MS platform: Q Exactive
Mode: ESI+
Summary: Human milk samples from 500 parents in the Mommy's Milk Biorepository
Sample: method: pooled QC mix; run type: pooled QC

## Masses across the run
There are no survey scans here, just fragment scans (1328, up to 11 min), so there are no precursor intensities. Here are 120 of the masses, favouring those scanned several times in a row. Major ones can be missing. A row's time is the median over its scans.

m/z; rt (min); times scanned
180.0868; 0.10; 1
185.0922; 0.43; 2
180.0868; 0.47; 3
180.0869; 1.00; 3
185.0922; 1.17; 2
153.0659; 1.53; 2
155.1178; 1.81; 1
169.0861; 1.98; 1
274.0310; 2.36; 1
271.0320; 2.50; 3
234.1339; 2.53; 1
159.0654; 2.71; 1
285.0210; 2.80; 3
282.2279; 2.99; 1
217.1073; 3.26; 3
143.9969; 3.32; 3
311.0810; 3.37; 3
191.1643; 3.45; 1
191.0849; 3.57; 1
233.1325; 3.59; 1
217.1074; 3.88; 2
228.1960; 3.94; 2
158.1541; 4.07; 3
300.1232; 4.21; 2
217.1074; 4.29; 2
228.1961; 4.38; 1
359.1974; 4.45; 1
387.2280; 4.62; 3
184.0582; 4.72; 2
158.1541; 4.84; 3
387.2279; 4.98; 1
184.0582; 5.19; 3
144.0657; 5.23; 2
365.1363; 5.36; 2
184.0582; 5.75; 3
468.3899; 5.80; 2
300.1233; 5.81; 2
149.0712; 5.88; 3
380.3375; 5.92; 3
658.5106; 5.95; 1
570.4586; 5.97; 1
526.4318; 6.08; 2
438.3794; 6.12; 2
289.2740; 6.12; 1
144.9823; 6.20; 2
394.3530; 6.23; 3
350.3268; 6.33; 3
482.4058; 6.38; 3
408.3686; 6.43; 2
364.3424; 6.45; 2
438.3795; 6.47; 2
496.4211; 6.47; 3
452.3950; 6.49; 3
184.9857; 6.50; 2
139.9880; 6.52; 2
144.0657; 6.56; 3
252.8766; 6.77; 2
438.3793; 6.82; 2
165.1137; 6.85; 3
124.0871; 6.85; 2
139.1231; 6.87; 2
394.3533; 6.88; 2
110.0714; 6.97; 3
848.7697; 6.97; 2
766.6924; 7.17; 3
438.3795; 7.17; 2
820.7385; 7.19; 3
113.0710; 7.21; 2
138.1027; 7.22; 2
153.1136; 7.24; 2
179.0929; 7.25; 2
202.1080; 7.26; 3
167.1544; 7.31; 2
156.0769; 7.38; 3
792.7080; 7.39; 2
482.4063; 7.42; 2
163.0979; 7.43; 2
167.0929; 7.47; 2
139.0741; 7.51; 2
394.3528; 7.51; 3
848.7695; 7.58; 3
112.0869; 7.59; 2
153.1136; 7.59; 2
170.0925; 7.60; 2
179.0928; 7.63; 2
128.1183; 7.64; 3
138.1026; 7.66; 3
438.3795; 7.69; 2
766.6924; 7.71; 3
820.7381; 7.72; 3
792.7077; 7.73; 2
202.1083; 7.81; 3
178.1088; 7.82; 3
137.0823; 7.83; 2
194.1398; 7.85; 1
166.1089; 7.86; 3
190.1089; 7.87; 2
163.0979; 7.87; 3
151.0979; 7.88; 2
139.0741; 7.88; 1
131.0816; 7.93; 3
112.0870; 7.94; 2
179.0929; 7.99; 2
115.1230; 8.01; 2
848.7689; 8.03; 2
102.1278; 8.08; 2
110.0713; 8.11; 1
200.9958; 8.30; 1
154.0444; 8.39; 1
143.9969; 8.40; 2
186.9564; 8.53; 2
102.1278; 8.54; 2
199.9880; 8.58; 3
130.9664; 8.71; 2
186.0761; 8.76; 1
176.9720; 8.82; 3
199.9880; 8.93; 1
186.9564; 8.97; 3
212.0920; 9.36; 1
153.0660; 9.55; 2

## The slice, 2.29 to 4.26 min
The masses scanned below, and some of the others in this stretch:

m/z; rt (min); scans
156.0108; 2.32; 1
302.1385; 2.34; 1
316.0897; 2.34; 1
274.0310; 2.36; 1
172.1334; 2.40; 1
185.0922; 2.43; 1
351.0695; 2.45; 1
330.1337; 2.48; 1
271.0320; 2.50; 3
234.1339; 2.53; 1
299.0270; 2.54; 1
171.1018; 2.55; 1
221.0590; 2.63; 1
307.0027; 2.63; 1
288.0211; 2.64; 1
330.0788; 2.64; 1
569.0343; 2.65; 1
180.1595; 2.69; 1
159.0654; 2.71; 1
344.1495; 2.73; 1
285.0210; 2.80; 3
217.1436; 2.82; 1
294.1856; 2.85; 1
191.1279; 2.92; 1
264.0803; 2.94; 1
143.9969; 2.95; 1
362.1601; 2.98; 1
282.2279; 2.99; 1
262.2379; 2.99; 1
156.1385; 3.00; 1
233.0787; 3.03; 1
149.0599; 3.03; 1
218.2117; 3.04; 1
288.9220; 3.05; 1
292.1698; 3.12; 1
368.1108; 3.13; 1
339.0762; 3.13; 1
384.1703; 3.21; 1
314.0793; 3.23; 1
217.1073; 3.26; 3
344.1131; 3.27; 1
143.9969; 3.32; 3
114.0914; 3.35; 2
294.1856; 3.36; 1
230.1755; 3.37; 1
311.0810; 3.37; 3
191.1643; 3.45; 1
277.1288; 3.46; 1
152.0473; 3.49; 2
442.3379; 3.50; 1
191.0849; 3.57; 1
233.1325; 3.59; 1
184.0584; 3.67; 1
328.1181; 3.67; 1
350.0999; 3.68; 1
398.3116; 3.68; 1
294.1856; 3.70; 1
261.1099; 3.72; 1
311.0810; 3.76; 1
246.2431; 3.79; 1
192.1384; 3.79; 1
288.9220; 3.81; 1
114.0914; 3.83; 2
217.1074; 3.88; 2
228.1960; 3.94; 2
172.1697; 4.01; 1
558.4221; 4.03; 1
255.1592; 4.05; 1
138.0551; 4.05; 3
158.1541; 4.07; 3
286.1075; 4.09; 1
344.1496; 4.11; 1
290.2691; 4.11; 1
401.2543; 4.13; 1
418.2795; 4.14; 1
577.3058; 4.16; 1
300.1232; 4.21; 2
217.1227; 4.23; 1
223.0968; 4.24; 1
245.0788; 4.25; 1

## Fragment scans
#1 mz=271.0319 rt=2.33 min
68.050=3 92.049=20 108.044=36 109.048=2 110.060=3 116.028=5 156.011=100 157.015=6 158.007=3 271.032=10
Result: C9H10N4O2S2, seen as [M+H]+. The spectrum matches sulfamethizole, c1(N)ccc(S(=O)(=O)Nc2nnc(C)s2)cc1 (MSI level 2).
Peak formulas, by exact mass: 271.032 C9H11N4O2S2+ precursor | 156.011 C6H6NO2S+ | 116.028 C3H6N3S+ | 110.060 C6H8NO+ | 108.044 C6H6NO+ | 92.049 C6H6N+

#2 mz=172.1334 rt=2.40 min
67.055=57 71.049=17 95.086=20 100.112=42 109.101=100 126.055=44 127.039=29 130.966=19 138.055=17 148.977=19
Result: The ion is C9H18NO2+.
Peak formulas, by exact mass: 109.101 C8H13+ loss of CH5NO2 | 100.112 C6H14N+ loss of C3H4O2 | 95.086 C7H11+ loss of C2H7NO2 | 71.049 C4H7O+ | 67.055 C5H7+
Ranked candidates for C9H17NO2 [M+H]+: gabapentin, NCC1(CC(=O)O)CCCCC1 0.20 | none of these 0.80

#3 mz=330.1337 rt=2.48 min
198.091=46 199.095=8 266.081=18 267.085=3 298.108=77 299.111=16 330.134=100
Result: Likely formula C18H19NO5 ([M+H]+, ion C18H20NO5+).
Peak formulas, by exact mass: 330.134 C18H20NO5+ precursor | 298.108 C17H16NO4+ loss of CH4O | 266.081 C16H12NO3+ | 198.091 C13H12NO+

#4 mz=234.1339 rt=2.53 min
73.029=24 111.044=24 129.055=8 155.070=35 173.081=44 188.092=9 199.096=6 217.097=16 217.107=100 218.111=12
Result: The ion is C10H20NO5+.
Peak formulas, by exact mass: 217.107 C10H17O5+ loss of NH3 | 199.096 C10H15O4+ loss of H2O + NH3 | 188.092 C8H14NO4+ loss of C2H6O | 173.081 C8H13O4+ loss of C2H7NO | 155.070 C8H11O3+ | 129.055 C6H9O3+ | 111.044 C6H7O2+ | 73.029 C3H5O2+

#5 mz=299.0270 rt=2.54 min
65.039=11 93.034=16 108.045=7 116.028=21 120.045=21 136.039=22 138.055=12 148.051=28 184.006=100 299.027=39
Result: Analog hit: sulfamethizole | Cc1nnc(NS(=O)(=O)c2ccc(N)cc2)s1 | [M+H]+ | delta +27.9949 | +CO. Ion C10H11N4O3S2+, neutral C10H10N4O3S2. Treat the relationship as a lead only.
Peak formulas, by exact mass: 299.027 C10H11N4O3S2+ precursor | 184.006 C7H6NO3S+ | 148.051 C7H6N3O+ | 138.055 C7H8NO2+ | 136.039 C7H6NO2+ | 120.045 C7H6NO+ | 116.028 C3H6N3S+ | 108.045 C6H6NO+ | 93.034 C6H5O+ | 65.039 C5H5+

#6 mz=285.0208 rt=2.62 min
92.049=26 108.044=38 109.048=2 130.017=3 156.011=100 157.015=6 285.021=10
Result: C10H9ClN4O2S, seen as [M+H]+. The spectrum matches Sulfachloropyridazine, Nc1ccc(S(=O)(=O)Nc2ccc(Cl)nn2)cc1 (MSI level 2). The spectrum does not separate it from Sulfaclozine (Nc1ccc(S(=O)(=O)Nc2cncc(Cl)n2)cc1).
Peak formulas, by exact mass: 285.021 C10H10ClN4O2S+ precursor | 156.011 C6H6NO2S+ | 130.017 C4H5ClN3+ | 108.044 C6H6NO+ | 92.049 C6H6N+

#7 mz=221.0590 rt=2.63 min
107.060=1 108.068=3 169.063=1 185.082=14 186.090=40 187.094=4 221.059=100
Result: Likely formula C10H9ClN4 ([M+H]+, ion C10H10ClN4+).
Peak formulas, by exact mass: 221.059 C10H10ClN4+ precursor | 186.090 C10H10N4+• | 185.082 C10H9N4+ loss of HCl
Ranked candidates for C10H9ClN4 [M+H]+: 4-N-(6-chloropyridazin-3-yl)benzene-1,4-diamine, Nc1ccc(Nc2ccc(Cl)nn2)cc1 0.29 | 4-N-(5-chloropyrimidin-2-yl)benzene-1,4-diamine, Nc1ccc(Nc2ncc(Cl)cn2)cc1 0.04 | Nc1ccc(Nc2nccc(Cl)n2)cc1 (in silico) 0.03 | none of these 0.64

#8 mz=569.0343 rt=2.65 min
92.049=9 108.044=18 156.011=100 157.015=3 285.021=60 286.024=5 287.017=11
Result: The ion is C20H19Cl2N8O4S2+. Class: Benzene and substituted derivatives.
Peak formulas, by exact mass: 108.044 C6H6NO+ | 92.049 C6H6N+

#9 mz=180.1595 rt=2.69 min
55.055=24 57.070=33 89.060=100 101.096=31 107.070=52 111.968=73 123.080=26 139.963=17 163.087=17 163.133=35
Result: Best ion formula, uncertain: C8H22NO3+.
Peak formulas, by exact mass: 163.133 C8H19O3+ loss of NH3 | 107.070 C4H11O3+ loss of C4H11N | 101.096 C6H13O+ | 89.060 C4H9O2+ | 57.070 C4H9+ | 55.055 C4H7+

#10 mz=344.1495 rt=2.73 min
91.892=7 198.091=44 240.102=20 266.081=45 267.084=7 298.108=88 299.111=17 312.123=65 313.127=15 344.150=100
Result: Likely formula C19H21NO5 ([M+H]+, ion C19H22NO5+).
Peak formulas, by exact mass: 344.150 C19H22NO5+ precursor | 312.123 C18H18NO4+ loss of CH4O | 298.108 C17H16NO4+ loss of C2H6O | 266.081 C16H12NO3+ | 240.102 C15H14NO2+ | 198.091 C13H12NO+

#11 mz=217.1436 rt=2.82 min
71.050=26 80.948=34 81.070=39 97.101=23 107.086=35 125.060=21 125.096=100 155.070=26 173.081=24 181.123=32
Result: Likely formula C11H20O4 ([M+H]+, ion C11H21O4+). Class: Oxolanes.
Peak formulas, by exact mass: 181.123 C11H17O2+ loss of 2 H2O | 173.081 C8H13O4+ loss of C3H8 | 155.070 C8H11O3+ | 125.096 C8H13O+ loss of C3H8O3 | 107.086 C8H11+ | 97.101 C7H13+ | 81.070 C6H9+ | 71.050 C4H7O+
Ranked candidates for C11H20O4 [M+H]+: CCC(O)CC1CCC(C(C)C(=O)O)O1 0.21 | CC(O)C(C)C1CCC(C(C)C(=O)O)O1 (in silico) 0.09 | 4,6-dihydroxy-3,5,7,8-tetramethyloxocan-2-one, CC1OC(=O)C(C)C(O)C(C)C(O)C1C 0.05 | 4-hydroxy-7-[(2R)-2-hydroxybutyl]-3-methyloxepan-2-one, CCC(O)CC1CCC(O)C(C)C(=O)O1 0.03 | none of these 0.62

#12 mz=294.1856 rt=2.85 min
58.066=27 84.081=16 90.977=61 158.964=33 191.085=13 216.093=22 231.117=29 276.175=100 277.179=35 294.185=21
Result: Likely formula C20H23NO ([M+H]+, ion C20H24NO+). Class: Dibenzocycloheptenes.
Peak formulas, by exact mass: 294.185 C20H24NO+ precursor | 276.175 C20H22N+ loss of H2O | 231.117 C18H15+ | 216.093 C17H12+• | 191.085 C15H11+ | 84.081 C5H10N+ | 58.066 C3H8N+

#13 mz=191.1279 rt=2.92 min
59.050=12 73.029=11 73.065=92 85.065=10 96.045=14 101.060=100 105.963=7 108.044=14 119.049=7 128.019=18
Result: Likely formula C9H18O4 ([M+H]+, ion C9H19O4+).
Peak formulas, by exact mass: 101.060 C5H9O2+ loss of C4H10O2 | 85.065 C5H9O+ | 73.065 C4H9O+ | 73.029 C3H5O2+ | 59.050 C3H7O+

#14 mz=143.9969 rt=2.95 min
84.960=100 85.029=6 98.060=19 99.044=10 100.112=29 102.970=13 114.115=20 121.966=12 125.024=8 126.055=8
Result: Likely inorganic or metal-containing ion. This scan alone may not settle the call.

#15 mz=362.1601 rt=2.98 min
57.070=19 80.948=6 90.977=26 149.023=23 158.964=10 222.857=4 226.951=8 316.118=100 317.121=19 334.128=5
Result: Likely formula C19H23NO6 ([M+H]+, ion C19H24NO6+).
Peak formulas, by exact mass: 334.128 C17H20NO6+ loss of C2H4 | 316.118 C17H18NO5+ loss of C2H6O | 149.023 C8H5O3+ | 57.070 C4H9+

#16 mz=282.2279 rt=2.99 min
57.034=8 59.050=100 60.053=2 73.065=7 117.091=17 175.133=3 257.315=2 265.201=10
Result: Likely formula C13H28O5 ([M+NH4]+, ion C13H32NO5+). Class: Organooxygen compounds.
Peak formulas, by exact mass: 265.201 C13H29O5+ loss of NH3 | 117.091 C6H13O2+ | 73.065 C4H9O+ | 59.050 C3H7O+ | 57.034 C3H5O+
Ranked candidates for C13H28O5 [M+NH4]+: 3-[3-[3-(3-methoxypropoxy)propoxy]propoxy]propan-1-ol, COCCCOCCCOCCCOCCCO 0.10 | COCC(C)OCC(C)OCC(C)OCC(C)O 0.06 | none of these 0.84

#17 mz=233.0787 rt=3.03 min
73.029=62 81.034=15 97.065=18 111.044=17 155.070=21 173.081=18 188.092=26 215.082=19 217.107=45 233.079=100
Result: The ion is C11H14NaO4+. This ion alone may not settle the call.
Peak formulas, by exact mass: 233.079 C11H14NaO4+ precursor | 173.081 C8H13O4+ loss of C3HNa | 155.070 C8H11O3+ loss of C3H3NaO | 111.044 C6H7O2+ | 97.065 C6H9O+ | 81.034 C5H5O+ | 73.029 C3H5O2+

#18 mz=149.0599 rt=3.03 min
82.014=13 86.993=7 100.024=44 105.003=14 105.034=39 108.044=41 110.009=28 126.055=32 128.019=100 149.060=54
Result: The ion is C9H9O2+. May be an in-source fragment. Some main peaks are unassigned, so the spectrum may be mixed.

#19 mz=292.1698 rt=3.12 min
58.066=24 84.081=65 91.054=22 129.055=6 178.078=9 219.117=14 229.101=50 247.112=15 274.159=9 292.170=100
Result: Likely formula C20H21NO ([M+H]+, ion C20H22NO+). Class: Dibenzocycloheptenes.
Peak formulas, by exact mass: 292.170 C20H22NO+ precursor | 274.159 C20H20N+ loss of H2O | 247.112 C18H15O+ loss of C2H7N | 229.101 C18H13+ | 219.117 C17H15+ loss of C3H7NO | 178.078 C14H10+• | 91.054 C7H7+ | 84.081 C5H10N+ | 58.066 C3H8N+
Ranked candidates for C20H21NO [M+H]+: CN(C)CCC=C1c2ccccc2C2OC2c2ccccc21 0.24 | CN(C)CCC=C1c2ccccc2CC(=O)c2ccccc21 (in silico) 0.14 | none of these 0.62

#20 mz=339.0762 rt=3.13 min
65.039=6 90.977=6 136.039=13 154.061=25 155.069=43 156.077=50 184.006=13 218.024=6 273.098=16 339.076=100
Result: Likely formula C13H14N4O5S ([M+H]+, ion C13H15N4O5S+). Class: Benzene and substituted derivatives.
Peak formulas, by exact mass: 339.076 C13H15N4O5S+ precursor | 273.098 C13H13N4O3+ loss of H2O2S | 218.024 C6H8N3O4S+ | 184.006 C7H6NO3S+ | 156.077 C6H10N3O2+ | 155.069 C6H9N3O2+• | 154.061 C6H8N3O2+ | 136.039 C7H6NO2+ | 65.039 C5H5+
Ranked candidates for C13H14N4O5S [M+H]+: COc1cc(NS(=O)(=O)c2ccc(NC=O)cc2)nc(OC)n1 0.49 | COc1cc(OC)nc(NS(=O)(=O)c2ccc(NC=O)cc2)n1 (in silico) 0.06 | none of these 0.45

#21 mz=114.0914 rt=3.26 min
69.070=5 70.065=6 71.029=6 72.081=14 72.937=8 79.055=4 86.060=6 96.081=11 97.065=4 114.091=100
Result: Likely formula C6H11NO ([M+H]+, ion C6H12NO+).
Peak formulas, by exact mass: 114.091 C6H12NO+ precursor | 97.065 C6H9O+ loss of NH3 | 96.081 C6H10N+ loss of H2O | 86.060 C4H8NO+ loss of C2H4 | 79.055 C6H7+ loss of H2O + NH3 | 72.081 C4H10N+ loss of C2H2O | 70.065 C4H8N+ loss of C2H4O | 69.070 C5H9+ loss of CH3NO
Ranked candidates for C6H11NO [M+H]+: 3-iminohexan-2-one, CCCC(=N)C(C)=O 0.08 | 2-Acetylpyrrolidine, CC(=O)C1CCCN1 0.05 | 5-iminohexan-2-one, CC(=N)CCC(C)=O 0.03 | none of these 0.84

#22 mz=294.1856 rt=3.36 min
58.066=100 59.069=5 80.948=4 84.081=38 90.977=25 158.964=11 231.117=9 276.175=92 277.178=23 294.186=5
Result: Likely formula C20H23NO ([M+H]+, ion C20H24NO+). Class: Dibenzocycloheptenes.
Peak formulas, by exact mass: 294.186 C20H24NO+ precursor | 276.175 C20H22N+ loss of H2O | 231.117 C18H15+ | 84.081 C5H10N+ | 58.066 C3H8N+

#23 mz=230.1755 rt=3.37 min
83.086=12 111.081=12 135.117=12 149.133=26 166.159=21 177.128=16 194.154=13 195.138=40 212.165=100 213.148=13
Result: Likely formula C12H23NO3 ([M+H]+, ion C12H24NO3+). Class: Fatty Acyls.
Peak formulas, by exact mass: 213.148 C12H21O3+ loss of NH3 | 212.165 C12H22NO2+ loss of H2O | 195.138 C12H19O2+ loss of H2O + NH3 | 194.154 C12H20NO+ loss of 2 H2O | 177.128 C12H17O+ loss of 2 H2O + NH3 | 166.159 C11H20N+ loss of CH2O2 + H2O | 149.133 C11H17+ | 135.117 C10H15+ | 111.081 C7H11O+ | 83.086 C6H11+
Ranked candidates for C12H23NO3 [M+H]+: 12-amino-12-oxododecanoic acid, NC(=O)CCCCCCCCCCC(=O)O (in silico) 0.21 | none of these 0.79

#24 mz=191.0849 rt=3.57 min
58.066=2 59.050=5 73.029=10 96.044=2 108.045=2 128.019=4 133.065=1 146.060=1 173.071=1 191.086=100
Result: Fragments with one fitting formula: 73.029 C3H5O2+, 59.050 C3H7O+, 58.066 C3H8N+. No confident formula. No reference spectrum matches.

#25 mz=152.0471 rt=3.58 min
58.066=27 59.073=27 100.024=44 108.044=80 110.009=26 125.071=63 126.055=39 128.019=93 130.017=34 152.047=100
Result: Fragments with one fitting formula: 108.044 C6H6NO+, 58.066 C3H8N+. No confident formula. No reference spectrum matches.

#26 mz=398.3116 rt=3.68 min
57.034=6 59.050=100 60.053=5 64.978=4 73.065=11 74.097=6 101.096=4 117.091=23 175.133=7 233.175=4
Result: [M+NH4]+ of C19H40O7; a weak lead is COC(C)COC(C)COC(C)COC(C)COC(C)COC(C)CO or something close to it. Class: Organooxygen compounds.
Peak formulas, by exact mass: 175.133 C9H19O3+ | 117.091 C6H13O2+ | 73.065 C4H9O+ | 59.050 C3H7O+ | 57.034 C3H5O+
Ranked candidates for C19H40O7 [M+NH4]+: COC(C)COC(C)COC(C)COC(C)COC(C)COC(C)CO 0.06 | COCC(C)OCC(C)OCC(C)OCC(C)OCC(C)OCC(C)O 0.04 | none of these 0.90

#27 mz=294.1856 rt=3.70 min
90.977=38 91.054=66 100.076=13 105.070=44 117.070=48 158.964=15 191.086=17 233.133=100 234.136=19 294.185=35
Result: [M+H]+ of C20H23NO, probably Amitriptylinoxide, C[N+](C)([O-])CCC=C1c2ccccc2CCc2ccccc21. Class: Dibenzocycloheptenes.
Peak formulas, by exact mass: 294.185 C20H24NO+ precursor | 233.133 C18H17+ loss of C2H7NO | 191.086 C15H11+ | 117.070 C9H9+ | 105.070 C8H9+ | 100.076 C5H10NO+ | 91.054 C7H7+ benzyl/tropylium
Ranked candidates for C20H23NO [M+H]+: Amitriptylinoxide, C[N+](C)([O-])CCC=C1c2ccccc2CCc2ccccc21 0.80 | none of these 0.20

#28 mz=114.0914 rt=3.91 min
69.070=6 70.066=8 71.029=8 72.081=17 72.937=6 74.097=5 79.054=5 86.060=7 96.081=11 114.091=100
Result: Likely formula C6H11NO ([M+H]+, ion C6H12NO+).
Peak formulas, by exact mass: 114.091 C6H12NO+ precursor | 96.081 C6H10N+ loss of H2O | 86.060 C4H8NO+ loss of C2H4 | 79.054 C6H7+ loss of H2O + NH3 | 72.081 C4H10N+ loss of C2H2O | 70.066 C4H8N+ loss of C2H4O | 69.070 C5H9+ loss of CH3NO
Ranked candidates for C6H11NO [M+H]+: 3-iminohexan-2-one, CCCC(=N)C(C)=O 0.08 | 2-Acetylpyrrolidine, CC(=O)C1CCCN1 0.05 | 5-iminohexan-2-one, CC(=N)CCC(C)=O 0.03 | none of these 0.84

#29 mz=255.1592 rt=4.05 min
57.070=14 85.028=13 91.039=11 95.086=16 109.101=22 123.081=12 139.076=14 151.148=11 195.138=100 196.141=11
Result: Likely formula C14H22O4 ([M+H]+, ion C14H23O4+).
Peak formulas, by exact mass: 195.138 C12H19O2+ loss of C2H4O2 | 151.148 C11H19+ | 139.076 C8H11O2+ | 123.081 C8H11O+ | 109.101 C8H13+ | 95.086 C7H11+ | 91.039 C3H7O3+ | 85.028 C4H5O2+ | 57.070 C4H9+

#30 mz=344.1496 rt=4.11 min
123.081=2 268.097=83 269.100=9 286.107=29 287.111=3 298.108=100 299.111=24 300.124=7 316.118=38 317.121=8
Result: Likely formula C19H21NO5 ([M+H]+, ion C19H22NO5+).
Peak formulas, by exact mass: 316.118 C17H18NO5+ loss of C2H4 | 300.124 C17H18NO4+ loss of C2H4O | 298.108 C17H16NO4+ loss of C2H6O | 286.107 C16H16NO4+ loss of C3H6O | 268.097 C16H14NO3+ loss of C3H8O2

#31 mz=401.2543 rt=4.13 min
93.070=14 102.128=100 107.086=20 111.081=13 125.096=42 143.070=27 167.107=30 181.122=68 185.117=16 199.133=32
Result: Likely formula C21H36O7 ([M+H]+, ion C21H37O7+). Class: Carboxylic acids and derivatives.
Peak formulas, by exact mass: 199.133 C11H19O3+ | 185.117 C10H17O3+ | 181.122 C11H17O2+ | 167.107 C10H15O2+ | 143.070 C7H11O3+ | 125.096 C8H13O+ | 111.081 C7H11O+ | 107.086 C8H11+ | 93.070 C7H9+

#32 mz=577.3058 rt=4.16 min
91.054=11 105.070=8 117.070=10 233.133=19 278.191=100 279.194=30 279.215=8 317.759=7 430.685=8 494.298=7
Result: Fragments with one fitting formula: 117.070 C9H9+, 105.070 C8H9+, 91.054 C7H7+. No confident formula. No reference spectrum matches.

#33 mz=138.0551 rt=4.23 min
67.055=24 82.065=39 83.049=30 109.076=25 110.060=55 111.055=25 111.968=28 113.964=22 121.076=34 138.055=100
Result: The ion is C7H8NO2+.

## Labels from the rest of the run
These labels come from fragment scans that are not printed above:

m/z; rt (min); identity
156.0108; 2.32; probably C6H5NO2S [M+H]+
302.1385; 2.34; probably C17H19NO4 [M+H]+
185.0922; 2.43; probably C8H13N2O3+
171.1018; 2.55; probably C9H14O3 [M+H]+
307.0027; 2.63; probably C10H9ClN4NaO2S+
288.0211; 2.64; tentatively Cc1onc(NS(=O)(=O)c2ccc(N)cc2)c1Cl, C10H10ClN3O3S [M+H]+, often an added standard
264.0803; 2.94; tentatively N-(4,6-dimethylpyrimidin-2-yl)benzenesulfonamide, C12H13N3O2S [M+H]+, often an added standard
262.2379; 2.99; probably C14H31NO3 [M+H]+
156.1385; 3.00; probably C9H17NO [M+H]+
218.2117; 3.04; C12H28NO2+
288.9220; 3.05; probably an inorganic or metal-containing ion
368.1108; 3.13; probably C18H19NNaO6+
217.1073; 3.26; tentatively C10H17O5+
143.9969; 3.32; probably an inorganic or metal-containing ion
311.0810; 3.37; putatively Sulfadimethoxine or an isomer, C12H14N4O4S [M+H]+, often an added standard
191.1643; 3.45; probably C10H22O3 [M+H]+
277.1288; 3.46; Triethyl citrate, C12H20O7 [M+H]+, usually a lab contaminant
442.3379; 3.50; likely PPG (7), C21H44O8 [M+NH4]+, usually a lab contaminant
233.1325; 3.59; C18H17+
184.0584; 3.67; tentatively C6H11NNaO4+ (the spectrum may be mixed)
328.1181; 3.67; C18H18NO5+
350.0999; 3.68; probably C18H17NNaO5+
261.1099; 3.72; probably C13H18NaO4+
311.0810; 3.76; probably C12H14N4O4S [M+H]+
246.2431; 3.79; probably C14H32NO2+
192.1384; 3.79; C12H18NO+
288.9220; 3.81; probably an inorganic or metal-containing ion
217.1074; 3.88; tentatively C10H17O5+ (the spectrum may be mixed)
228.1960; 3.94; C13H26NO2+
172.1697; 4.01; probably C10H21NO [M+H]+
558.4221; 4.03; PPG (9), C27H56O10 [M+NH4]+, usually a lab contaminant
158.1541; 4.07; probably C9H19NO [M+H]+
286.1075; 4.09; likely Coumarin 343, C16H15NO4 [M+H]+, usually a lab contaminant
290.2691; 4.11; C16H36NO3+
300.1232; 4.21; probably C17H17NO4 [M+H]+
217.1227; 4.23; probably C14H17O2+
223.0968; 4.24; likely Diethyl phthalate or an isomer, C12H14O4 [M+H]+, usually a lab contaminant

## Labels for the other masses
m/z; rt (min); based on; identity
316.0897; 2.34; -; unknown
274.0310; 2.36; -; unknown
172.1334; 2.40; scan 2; C9H18NO2+
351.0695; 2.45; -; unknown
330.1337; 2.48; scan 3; probably C18H19NO5 [M+H]+
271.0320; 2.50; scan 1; putatively sulfamethizole, C9H10N4O2S2 [M+H]+, often an added standard
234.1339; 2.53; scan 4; C10H20NO5+
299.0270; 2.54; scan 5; probably C10H10N4O3S2 [M+H]+
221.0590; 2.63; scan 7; probably C10H9ClN4 [M+H]+
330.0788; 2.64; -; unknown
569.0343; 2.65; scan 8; C20H19Cl2N8O4S2+
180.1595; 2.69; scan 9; tentatively C8H22NO3+
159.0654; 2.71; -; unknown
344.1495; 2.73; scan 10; probably C19H21NO5 [M+H]+
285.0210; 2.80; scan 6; putatively Sulfachloropyridazine or an isomer, C10H9ClN4O2S [M+H]+, often an added standard
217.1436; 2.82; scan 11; probably C11H20O4 [M+H]+
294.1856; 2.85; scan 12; probably C20H23NO [M+H]+
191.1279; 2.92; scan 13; probably C9H18O4 [M+H]+
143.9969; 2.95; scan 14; probably an inorganic or metal-containing ion
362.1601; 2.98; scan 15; probably C19H23NO6 [M+H]+
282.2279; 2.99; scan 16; probably C13H28O5 [M+NH4]+
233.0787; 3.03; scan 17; probably C11H14NaO4+
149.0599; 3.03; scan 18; probably C9H9O2+ (the spectrum may be mixed)
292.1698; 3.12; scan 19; probably C20H21NO [M+H]+
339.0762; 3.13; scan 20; probably C13H14N4O5S [M+H]+
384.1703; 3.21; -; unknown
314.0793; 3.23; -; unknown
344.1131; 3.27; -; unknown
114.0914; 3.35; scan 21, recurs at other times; probably C6H11NO [M+H]+ (perhaps background, or a peak's tail)
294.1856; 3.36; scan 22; probably C20H23NO [M+H]+
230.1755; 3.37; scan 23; probably C12H23NO3 [M+H]+
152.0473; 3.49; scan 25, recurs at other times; unknown (perhaps background, or a peak's tail)
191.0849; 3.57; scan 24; unknown
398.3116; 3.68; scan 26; tentatively COC(C)COC(C)COC(C)COC(C)COC(C)COC(C)CO or an isomer, C19H40O7 [M+NH4]+, usually a lab contaminant
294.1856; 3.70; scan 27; likely Amitriptylinoxide, C20H23NO [M+H]+
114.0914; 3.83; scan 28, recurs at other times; probably C6H11NO [M+H]+ (perhaps background, or a peak's tail)
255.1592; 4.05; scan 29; probably C14H22O4 [M+H]+
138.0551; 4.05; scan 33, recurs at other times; probably C7H8NO2+ (perhaps background, or a peak's tail)
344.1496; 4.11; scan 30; probably C19H21NO5 [M+H]+
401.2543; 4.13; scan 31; probably C21H36O7 [M+H]+
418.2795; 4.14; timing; probably [M+NH4]+ of the molecule that gives 401.2543 (C21H36O7)
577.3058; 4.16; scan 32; unknown
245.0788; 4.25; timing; probably [M+Na]+ of the molecule that gives 223.0968 (likely Diethyl phthalate or an isomer), usually a lab contaminant

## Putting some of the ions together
- At 4.13 min, 2 masses probably come from one molecule, C21H36O7: 401.2543 [M+H]+ and 418.2795 [M+NH4]+.
- At 4.24 min, 2 masses probably come from one molecule, likely Diethyl phthalate or an isomer (C12H14O4), usually a lab contaminant: 223.0968 [M+H]+ and 245.0788 [M+Na]+.